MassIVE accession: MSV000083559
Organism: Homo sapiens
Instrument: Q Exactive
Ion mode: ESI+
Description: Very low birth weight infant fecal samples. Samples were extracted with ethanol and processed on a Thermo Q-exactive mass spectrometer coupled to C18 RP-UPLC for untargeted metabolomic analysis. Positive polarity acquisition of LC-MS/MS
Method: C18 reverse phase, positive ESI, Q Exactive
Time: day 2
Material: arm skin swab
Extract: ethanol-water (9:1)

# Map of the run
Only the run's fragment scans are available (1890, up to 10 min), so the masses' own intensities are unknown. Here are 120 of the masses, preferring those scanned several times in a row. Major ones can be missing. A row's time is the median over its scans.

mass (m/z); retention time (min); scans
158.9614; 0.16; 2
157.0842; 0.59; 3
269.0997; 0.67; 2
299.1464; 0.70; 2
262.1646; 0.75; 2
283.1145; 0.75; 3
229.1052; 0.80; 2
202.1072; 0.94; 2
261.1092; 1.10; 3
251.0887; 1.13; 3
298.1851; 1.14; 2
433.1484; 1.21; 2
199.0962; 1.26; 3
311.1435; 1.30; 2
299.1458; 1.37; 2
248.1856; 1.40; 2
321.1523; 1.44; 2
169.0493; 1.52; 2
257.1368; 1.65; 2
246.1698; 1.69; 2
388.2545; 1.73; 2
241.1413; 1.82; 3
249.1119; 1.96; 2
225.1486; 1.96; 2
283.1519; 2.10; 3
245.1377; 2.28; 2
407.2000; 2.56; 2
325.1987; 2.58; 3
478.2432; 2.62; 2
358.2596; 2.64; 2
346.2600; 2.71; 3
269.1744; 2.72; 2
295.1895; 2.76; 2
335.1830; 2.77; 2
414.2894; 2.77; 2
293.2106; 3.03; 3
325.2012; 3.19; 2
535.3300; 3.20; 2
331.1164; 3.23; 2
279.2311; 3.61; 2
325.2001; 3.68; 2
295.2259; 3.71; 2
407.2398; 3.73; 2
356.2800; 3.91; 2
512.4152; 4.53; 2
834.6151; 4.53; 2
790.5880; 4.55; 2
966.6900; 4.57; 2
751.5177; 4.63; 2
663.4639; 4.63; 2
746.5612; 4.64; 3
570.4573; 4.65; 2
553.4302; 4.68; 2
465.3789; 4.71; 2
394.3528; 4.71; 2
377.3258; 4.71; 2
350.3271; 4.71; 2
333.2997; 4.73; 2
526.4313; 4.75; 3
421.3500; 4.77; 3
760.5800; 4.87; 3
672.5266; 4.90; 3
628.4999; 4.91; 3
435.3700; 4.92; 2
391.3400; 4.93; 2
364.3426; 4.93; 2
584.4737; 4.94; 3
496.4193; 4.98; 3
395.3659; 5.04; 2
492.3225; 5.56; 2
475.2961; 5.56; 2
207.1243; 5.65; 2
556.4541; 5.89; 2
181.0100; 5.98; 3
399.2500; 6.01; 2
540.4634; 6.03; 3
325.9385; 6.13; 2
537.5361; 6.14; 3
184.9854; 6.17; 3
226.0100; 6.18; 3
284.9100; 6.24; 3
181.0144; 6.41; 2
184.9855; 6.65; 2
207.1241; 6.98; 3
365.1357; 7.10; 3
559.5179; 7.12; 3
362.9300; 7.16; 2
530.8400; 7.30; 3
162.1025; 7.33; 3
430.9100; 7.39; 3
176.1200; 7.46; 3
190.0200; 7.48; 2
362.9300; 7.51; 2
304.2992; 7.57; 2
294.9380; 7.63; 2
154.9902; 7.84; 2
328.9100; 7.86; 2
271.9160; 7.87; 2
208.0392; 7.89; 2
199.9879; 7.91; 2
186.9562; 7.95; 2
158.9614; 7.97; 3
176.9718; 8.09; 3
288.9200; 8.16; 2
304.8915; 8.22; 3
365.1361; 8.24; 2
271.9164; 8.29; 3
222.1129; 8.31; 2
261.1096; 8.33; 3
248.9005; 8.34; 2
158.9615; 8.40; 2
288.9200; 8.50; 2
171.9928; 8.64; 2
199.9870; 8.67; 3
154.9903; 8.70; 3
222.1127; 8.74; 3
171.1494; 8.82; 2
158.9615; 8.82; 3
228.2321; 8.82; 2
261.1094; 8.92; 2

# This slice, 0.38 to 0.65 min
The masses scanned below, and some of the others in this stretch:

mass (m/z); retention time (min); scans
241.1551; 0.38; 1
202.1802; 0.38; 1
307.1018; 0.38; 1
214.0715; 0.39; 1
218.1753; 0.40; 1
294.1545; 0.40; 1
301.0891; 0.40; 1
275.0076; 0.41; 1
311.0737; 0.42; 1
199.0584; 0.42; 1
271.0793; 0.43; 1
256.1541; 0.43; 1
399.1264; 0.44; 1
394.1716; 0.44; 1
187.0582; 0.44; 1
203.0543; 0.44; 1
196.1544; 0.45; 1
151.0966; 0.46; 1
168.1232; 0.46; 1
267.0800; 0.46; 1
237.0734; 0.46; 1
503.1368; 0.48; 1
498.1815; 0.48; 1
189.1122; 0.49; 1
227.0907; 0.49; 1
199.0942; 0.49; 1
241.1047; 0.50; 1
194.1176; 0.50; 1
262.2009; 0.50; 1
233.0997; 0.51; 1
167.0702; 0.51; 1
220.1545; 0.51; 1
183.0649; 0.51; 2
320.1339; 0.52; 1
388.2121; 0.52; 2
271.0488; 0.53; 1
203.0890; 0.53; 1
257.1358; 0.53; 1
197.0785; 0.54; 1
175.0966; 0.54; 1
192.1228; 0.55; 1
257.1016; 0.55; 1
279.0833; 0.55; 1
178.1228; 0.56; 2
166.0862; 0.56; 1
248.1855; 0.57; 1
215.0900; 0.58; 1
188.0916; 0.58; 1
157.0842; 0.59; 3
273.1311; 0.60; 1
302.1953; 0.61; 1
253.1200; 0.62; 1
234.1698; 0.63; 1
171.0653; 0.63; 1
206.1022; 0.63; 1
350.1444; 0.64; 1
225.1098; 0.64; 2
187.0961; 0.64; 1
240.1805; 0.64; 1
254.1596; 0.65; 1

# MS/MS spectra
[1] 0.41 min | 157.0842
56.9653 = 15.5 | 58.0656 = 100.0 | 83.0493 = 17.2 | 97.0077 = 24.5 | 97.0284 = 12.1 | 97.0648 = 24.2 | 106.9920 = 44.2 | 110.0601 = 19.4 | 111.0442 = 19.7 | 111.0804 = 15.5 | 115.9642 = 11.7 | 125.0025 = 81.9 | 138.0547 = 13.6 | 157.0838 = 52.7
Best ion formula, uncertain: C6H14NaO3+. A better scan would help confirm this. Some main peaks are unassigned, so the spectrum may be mixed.

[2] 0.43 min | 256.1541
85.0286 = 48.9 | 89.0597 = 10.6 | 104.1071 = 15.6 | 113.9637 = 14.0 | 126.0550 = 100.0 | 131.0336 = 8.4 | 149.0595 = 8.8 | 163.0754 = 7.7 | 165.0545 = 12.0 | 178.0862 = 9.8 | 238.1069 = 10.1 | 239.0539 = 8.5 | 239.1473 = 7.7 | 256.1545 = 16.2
Best ion formula, uncertain: C13H22NO4+.

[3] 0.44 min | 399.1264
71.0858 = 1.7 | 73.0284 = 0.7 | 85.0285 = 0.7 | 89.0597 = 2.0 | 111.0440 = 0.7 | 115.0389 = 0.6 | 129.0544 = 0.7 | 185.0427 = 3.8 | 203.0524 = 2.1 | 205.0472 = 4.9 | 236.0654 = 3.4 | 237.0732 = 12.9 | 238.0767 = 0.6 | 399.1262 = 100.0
Losses from the precursor: C6H10O5 to 237.0732. C16H24NaO10+; most likely C16H24O10 as [M+Na]+. No structure assigned.

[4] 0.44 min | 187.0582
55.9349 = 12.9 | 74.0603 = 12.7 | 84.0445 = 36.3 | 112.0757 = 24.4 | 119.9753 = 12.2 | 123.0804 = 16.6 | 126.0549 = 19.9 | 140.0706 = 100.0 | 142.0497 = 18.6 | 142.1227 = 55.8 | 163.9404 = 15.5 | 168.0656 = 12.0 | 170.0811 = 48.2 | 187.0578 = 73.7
Best ion formula, uncertain: C6H12NaO5+. The call may need more than this one scan. Some main peaks are unassigned, so the spectrum may be mixed.

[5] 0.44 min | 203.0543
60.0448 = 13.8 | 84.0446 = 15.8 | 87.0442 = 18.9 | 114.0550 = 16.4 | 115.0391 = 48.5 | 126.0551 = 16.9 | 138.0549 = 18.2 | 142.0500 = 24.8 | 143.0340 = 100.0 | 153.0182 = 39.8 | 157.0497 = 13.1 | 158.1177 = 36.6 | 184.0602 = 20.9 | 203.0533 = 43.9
Losses from the precursor: CH2O2 to 157.0497, C2H4O2 to 143.0340. Ion formula C8H11O6+; adduct and structure open. A better scan would help confirm this.
Chance of each structure for C8H10O6 [M+H]+: CC(=O)OC1C2OCC(O)C1OC2=O, p=0.11; 2-(3,4-dihydroxy-5-oxo-2H-furan-2-yl)ethyl acetate, CC(=O)OCCC1OC(=O)C(O)=C1O, p=0.03; other, p=0.86

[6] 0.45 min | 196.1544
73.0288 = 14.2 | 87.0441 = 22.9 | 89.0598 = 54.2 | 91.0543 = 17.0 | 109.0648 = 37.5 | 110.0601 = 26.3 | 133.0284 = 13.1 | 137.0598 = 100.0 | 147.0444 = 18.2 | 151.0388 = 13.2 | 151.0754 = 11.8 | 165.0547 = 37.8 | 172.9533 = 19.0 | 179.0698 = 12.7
Ion formula C8H22NO4+; adduct and structure open. A better scan would help confirm this. Some main peaks are unassigned, so the spectrum may be mixed.

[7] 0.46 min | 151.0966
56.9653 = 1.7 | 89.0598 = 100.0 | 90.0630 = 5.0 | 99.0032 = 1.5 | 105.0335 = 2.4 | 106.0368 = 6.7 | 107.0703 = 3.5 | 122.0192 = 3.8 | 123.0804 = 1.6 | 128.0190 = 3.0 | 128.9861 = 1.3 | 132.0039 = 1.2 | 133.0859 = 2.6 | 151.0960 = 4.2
C6H15O4+; most likely C6H14O4 as [M+H]+. No structure assigned. A better scan would help confirm this.
Chance of each structure for C6H14O4 [M+H]+: Triethylene glycol, OCCOCCOCCO, p=0.42; 1-[2-(2-hydroxyethoxy)ethoxy]ethanol, CC(O)OCCOCCO, p=0.03; other, p=0.55

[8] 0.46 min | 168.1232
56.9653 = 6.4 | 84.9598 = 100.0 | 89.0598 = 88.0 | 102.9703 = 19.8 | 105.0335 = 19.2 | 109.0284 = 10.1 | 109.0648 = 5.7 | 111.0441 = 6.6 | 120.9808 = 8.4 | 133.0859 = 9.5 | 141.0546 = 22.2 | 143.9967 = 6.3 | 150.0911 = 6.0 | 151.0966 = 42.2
Appears at about the same time as scan 7, and together they fit one molecule, C6H14O4, as [M+H]+ there and [M+NH4]+ here. So this ion is probably C6H18NO4+.

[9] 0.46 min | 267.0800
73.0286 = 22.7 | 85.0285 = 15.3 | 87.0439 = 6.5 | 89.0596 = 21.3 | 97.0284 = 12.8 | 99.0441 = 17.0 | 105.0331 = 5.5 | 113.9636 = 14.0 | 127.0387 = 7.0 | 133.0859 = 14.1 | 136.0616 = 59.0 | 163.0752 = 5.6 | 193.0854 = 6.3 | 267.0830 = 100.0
Small ions: 89.0596 C4H9O2+, 87.0439 C4H7O2+, 85.0285 C4H5O2+, 73.0286 C3H5O2+. No formula scored well. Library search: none.

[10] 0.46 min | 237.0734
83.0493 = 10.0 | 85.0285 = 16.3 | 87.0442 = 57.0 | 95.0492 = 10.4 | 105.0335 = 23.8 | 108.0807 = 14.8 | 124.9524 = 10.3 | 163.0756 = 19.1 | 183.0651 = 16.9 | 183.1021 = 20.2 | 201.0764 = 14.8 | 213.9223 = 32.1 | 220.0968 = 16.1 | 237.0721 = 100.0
Best ion formula, uncertain: C10H14NaO5+.

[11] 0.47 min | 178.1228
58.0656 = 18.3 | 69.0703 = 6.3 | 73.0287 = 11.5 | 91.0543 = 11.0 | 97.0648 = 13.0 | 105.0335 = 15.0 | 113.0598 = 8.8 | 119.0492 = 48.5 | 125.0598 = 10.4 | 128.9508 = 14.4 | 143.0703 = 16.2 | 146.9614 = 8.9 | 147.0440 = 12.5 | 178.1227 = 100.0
Losses from the precursor: C3H9N to 119.0492. Tentatively trimethyl(phenacyl)azanium, C[N+](C)(C)CC(=O)c1ccccc1 or a related isomer (C11H16NO, [M]+).
Chance of each structure for C11H16NO [M]+: trimethyl(phenacyl)azanium, C[N+](C)(C)CC(=O)c1ccccc1, p=0.50; other, p=0.50

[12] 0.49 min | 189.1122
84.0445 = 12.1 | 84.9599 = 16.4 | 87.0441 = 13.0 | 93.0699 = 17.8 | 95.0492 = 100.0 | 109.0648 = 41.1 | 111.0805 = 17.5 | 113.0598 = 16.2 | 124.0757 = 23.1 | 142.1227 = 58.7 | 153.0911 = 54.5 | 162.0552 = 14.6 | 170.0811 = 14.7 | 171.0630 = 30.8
Losses from the precursor: 2 H2O to 153.0911. C9H17O4+; most likely C9H16O4 as [M+H]+. No structure assigned.

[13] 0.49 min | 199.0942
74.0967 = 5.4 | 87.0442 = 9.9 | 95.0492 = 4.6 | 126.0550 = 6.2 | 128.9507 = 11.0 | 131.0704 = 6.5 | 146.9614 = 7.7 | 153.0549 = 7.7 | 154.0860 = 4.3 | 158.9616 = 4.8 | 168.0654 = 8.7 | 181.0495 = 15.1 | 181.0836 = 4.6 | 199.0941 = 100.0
Losses from the precursor: H2O to 181.0836. Best ion formula, uncertain: C8H16NaO4+. A better scan would help confirm this.

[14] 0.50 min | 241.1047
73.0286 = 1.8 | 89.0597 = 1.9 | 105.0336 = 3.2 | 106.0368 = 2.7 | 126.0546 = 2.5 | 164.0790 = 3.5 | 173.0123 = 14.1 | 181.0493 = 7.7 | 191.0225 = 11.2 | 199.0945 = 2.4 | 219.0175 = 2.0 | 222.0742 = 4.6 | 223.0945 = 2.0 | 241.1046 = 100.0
Losses from the precursor: H2O to 223.0945, C2H2O to 199.0945. Ion formula C10H18NaO5+; adduct and structure open. Another ion of the same compound would help confirm this.

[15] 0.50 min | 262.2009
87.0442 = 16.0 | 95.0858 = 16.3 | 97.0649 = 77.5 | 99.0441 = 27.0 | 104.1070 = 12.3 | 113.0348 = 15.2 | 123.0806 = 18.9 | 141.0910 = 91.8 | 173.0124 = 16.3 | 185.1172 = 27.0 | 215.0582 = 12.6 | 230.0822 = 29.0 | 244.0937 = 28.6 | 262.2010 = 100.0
C13H28NO4+; most likely C13H28NO4 as [M]+. No structure assigned.

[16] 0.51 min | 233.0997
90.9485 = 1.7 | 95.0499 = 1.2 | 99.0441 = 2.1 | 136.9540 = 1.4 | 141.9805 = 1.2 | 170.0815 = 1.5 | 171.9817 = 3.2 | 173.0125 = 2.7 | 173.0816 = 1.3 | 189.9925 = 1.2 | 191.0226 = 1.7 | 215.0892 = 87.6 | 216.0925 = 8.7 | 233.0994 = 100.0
Losses from the precursor: H2O to 215.0892. Best ion formula, uncertain: C8H18NaO6+.

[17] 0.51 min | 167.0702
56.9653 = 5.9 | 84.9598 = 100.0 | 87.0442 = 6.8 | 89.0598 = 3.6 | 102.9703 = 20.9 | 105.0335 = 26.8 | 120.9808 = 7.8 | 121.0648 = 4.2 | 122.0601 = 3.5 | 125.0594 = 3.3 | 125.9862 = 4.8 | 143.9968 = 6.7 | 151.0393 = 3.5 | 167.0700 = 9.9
C9H11O3+; most likely C9H10O3 as [M+H]+. No structure assigned. Some main peaks are unassigned, so the spectrum may be mixed.

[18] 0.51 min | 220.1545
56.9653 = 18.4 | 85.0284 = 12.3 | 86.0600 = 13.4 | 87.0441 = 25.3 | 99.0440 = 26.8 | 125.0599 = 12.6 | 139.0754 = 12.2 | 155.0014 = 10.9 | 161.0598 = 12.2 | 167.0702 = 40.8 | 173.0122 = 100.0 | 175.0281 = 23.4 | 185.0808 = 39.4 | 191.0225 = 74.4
Ion formula C10H22NO4+; adduct and structure open. A better scan would help confirm this. Some main peaks are unassigned, so the spectrum may be mixed.

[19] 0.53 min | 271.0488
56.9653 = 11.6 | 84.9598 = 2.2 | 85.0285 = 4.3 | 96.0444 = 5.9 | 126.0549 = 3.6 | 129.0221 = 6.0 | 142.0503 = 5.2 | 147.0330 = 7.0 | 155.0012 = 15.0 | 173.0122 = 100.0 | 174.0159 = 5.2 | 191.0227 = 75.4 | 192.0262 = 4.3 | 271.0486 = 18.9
Likely metal adduct ion.

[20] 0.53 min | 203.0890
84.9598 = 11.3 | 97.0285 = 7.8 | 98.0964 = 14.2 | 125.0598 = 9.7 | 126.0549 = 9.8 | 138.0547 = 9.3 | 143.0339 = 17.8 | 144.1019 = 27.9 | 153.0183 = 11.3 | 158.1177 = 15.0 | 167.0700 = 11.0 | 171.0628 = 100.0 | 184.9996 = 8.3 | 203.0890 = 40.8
Losses from the precursor: CH4O to 171.0628. Ion formula C7H16NaO5+; adduct and structure open. A better scan would help confirm this.

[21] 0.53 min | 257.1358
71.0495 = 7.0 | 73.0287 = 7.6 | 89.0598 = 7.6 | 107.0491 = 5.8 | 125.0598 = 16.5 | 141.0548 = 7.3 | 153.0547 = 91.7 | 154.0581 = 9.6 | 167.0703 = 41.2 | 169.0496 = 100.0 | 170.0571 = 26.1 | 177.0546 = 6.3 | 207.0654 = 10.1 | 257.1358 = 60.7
Best ion formula, uncertain: C11H22NaO5+. Another ion of the same compound would help confirm this.

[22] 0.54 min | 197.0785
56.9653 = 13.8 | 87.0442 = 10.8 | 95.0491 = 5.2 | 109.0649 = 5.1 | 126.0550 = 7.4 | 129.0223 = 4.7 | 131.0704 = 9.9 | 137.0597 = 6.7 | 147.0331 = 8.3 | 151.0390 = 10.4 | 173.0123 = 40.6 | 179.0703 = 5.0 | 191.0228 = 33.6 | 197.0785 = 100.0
Best ion formula, uncertain: C8H14NaO4+. A better scan would help confirm this.

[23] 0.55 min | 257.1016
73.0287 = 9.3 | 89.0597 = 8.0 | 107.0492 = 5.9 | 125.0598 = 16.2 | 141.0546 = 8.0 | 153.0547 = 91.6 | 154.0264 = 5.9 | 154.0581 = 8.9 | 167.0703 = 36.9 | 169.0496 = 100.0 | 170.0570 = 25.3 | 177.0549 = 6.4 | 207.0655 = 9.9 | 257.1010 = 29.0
Best ion formula, uncertain: C12H17O6+.

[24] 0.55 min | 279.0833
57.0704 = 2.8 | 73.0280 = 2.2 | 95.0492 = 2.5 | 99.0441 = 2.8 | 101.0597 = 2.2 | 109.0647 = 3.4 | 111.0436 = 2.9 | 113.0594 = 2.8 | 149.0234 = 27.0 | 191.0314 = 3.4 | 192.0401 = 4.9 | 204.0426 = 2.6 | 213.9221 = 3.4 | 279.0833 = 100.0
Best ion formula, uncertain: C12H16NaO6+.

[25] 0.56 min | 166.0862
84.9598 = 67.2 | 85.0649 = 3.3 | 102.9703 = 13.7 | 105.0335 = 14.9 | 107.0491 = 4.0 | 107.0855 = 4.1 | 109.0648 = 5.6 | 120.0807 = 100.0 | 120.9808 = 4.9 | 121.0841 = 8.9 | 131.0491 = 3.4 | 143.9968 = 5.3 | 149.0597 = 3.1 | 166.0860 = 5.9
Losses from the precursor: CH2O2 to 120.0807. [M+H]+ of C9H11NO2, probably Phenylalanine, NC(Cc1ccccc1)C(=O)O.
Chance of each structure for C9H11NO2 [M+H]+: Phenylalanine, NC(Cc1ccccc1)C(=O)O, p=0.82; other, p=0.18

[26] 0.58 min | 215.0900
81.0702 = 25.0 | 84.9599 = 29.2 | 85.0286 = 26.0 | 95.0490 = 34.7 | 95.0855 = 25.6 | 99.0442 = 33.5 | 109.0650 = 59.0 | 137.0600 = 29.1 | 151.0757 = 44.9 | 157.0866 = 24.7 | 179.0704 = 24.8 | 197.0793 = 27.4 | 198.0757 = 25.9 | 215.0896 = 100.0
Losses from the precursor: H2O to 197.0793. Small ions: 95.0855 C7H11+, 85.0286 C4H5O2+, 81.0702 C6H9+. No formula scored well. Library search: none.

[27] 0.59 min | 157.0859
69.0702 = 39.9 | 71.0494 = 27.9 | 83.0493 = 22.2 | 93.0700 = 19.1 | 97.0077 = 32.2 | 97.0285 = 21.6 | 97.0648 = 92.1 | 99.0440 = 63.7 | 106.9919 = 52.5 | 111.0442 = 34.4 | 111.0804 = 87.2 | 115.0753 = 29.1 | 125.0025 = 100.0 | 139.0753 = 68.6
Losses from the precursor: H2O to 139.0753, CH2O2 to 111.0804, C2H6O to 111.0442, C2H4O2 to 97.0648. C8H13O3+; most likely C8H12O3 as [M+H]+. No structure assigned.
Chance of each structure for C8H12O3 [M+H]+: 6-(2-oxopropyl)oxan-2-one, CC(=O)CC1CCCC(=O)O1, p=0.04; 5-butanoyloxolan-2-one, CCCC(=O)C1CCC(=O)O1, p=0.04; 3-(3-oxobutyl)oxolan-2-one, CC(=O)CCC1CCOC1=O, p=0.03; other, p=0.89

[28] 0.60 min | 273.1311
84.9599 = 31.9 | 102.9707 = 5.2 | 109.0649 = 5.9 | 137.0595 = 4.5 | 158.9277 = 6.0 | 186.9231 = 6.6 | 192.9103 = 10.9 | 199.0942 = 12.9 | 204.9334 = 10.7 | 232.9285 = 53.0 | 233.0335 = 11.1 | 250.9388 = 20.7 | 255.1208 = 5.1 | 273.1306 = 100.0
Ion formula C11H22NaO6+; adduct and structure open. A better scan would help confirm this.

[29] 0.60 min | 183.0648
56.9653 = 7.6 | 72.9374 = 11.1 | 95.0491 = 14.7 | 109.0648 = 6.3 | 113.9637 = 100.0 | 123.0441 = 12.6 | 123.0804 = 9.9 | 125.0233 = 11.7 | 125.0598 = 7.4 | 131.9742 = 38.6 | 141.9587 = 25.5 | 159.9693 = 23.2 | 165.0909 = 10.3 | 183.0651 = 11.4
Losses from the precursor: C2H4O2 to 123.0441. C9H11O4+; most likely C9H10O4 as [M+H]+. No structure assigned. Some main peaks are unassigned, so the spectrum may be mixed.

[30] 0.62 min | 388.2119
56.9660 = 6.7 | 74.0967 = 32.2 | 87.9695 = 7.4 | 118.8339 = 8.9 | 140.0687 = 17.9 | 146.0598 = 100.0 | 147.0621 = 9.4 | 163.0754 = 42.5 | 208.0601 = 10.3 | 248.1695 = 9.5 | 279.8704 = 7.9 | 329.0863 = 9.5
Best ion formula, uncertain: C22H30NO5+. A better scan would help confirm this.

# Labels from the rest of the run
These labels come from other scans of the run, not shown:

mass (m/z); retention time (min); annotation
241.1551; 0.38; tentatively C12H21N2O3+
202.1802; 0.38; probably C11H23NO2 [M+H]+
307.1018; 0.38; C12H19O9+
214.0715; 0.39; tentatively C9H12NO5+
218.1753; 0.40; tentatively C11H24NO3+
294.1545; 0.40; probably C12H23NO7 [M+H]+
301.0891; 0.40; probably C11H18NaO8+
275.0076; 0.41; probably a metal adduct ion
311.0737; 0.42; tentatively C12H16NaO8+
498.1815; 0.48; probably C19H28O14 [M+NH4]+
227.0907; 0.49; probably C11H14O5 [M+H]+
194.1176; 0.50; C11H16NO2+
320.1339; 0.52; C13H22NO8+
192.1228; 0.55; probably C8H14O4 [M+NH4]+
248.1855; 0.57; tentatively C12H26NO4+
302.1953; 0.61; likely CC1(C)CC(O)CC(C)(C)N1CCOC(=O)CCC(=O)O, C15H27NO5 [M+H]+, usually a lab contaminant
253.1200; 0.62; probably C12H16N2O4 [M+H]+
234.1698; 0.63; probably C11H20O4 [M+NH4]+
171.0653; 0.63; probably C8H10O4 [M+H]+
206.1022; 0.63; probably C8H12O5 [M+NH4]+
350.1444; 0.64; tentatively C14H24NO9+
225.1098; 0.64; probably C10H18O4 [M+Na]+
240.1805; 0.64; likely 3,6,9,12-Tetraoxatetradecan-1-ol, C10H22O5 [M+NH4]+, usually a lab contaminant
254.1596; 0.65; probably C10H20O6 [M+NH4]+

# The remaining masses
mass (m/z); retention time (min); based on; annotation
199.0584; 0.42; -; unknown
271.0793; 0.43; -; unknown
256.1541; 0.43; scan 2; tentatively C13H22NO4+
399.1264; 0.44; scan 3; probably C16H24O10 [M+Na]+
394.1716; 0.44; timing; probably [M+NH4]+ of the molecule that gives 399.1264 (C16H24O10)
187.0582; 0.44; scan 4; tentatively C6H12NaO5+ (the spectrum may be mixed)
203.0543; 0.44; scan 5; probably C8H11O6+
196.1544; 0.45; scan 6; probably C8H22NO4+ (the spectrum may be mixed)
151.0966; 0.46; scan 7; probably C6H14O4 [M+H]+
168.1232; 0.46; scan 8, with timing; probably [M+NH4]+ of the molecule that gives 151.0966 (C6H14O4)
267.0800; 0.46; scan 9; unknown
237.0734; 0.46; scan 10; tentatively C10H14NaO5+
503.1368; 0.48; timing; probably [M+Na]+ of the molecule that gives 498.1815 (C19H28O14)
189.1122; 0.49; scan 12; probably C9H16O4 [M+H]+
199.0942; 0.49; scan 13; tentatively C8H16NaO4+
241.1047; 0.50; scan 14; probably C10H18NaO5+
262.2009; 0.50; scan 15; probably C13H28NO4 [M]+
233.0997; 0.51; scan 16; tentatively C8H18NaO6+
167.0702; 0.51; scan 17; probably C9H10O3 [M+H]+ (the spectrum may be mixed)
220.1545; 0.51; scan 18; probably C10H22NO4+ (the spectrum may be mixed)
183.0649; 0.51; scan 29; probably C9H10O4 [M+H]+ (the spectrum may be mixed)
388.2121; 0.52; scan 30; tentatively C22H30NO5+
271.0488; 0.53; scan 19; probably a metal adduct ion
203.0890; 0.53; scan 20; probably C7H16NaO5+
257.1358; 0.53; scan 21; tentatively C11H22NaO5+
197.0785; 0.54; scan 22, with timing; probably [M+Na]+ of the molecule that gives 192.1228 (C8H14O4)
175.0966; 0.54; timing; probably [M+H]+ of the molecule that gives 192.1228 (C8H14O4)
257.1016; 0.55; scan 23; tentatively C12H17O6+
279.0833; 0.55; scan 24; tentatively C12H16NaO6+
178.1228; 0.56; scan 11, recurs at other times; tentatively trimethyl(phenacyl)azanium or an isomer, C11H16NO [M]+ (perhaps background, or a peak's tail)
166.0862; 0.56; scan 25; likely Phenylalanine, C9H11NO2 [M+H]+
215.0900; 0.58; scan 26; unknown
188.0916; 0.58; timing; probably [M+NH4]+ of the molecule that gives 171.0653 (C8H10O4)
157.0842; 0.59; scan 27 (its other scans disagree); probably C8H12O3 [M+H]+
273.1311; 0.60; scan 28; probably C11H22NaO6+
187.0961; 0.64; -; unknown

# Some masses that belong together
- At 0.44 min, 2 masses probably come from one molecule, C16H24O10: 399.1264 [M+Na]+ and 394.1716 [M+NH4]+.
- At 0.46 min, 2 masses probably come from one molecule, C6H14O4: 151.0966 [M+H]+ and 168.1232 [M+NH4]+.
- At 0.48 min, 2 masses probably come from one molecule, C19H28O14: 498.1815 [M+NH4]+ and 503.1368 [M+Na]+.
- At 0.55 min, 3 masses probably come from one molecule, C8H14O4: 192.1228 [M+NH4]+, 175.0966 [M+H]+ and 197.0785 [M+Na]+.
- At 0.63 min, 2 masses probably come from one molecule, C8H10O4: 171.0653 [M+H]+ and 188.0916 [M+NH4]+.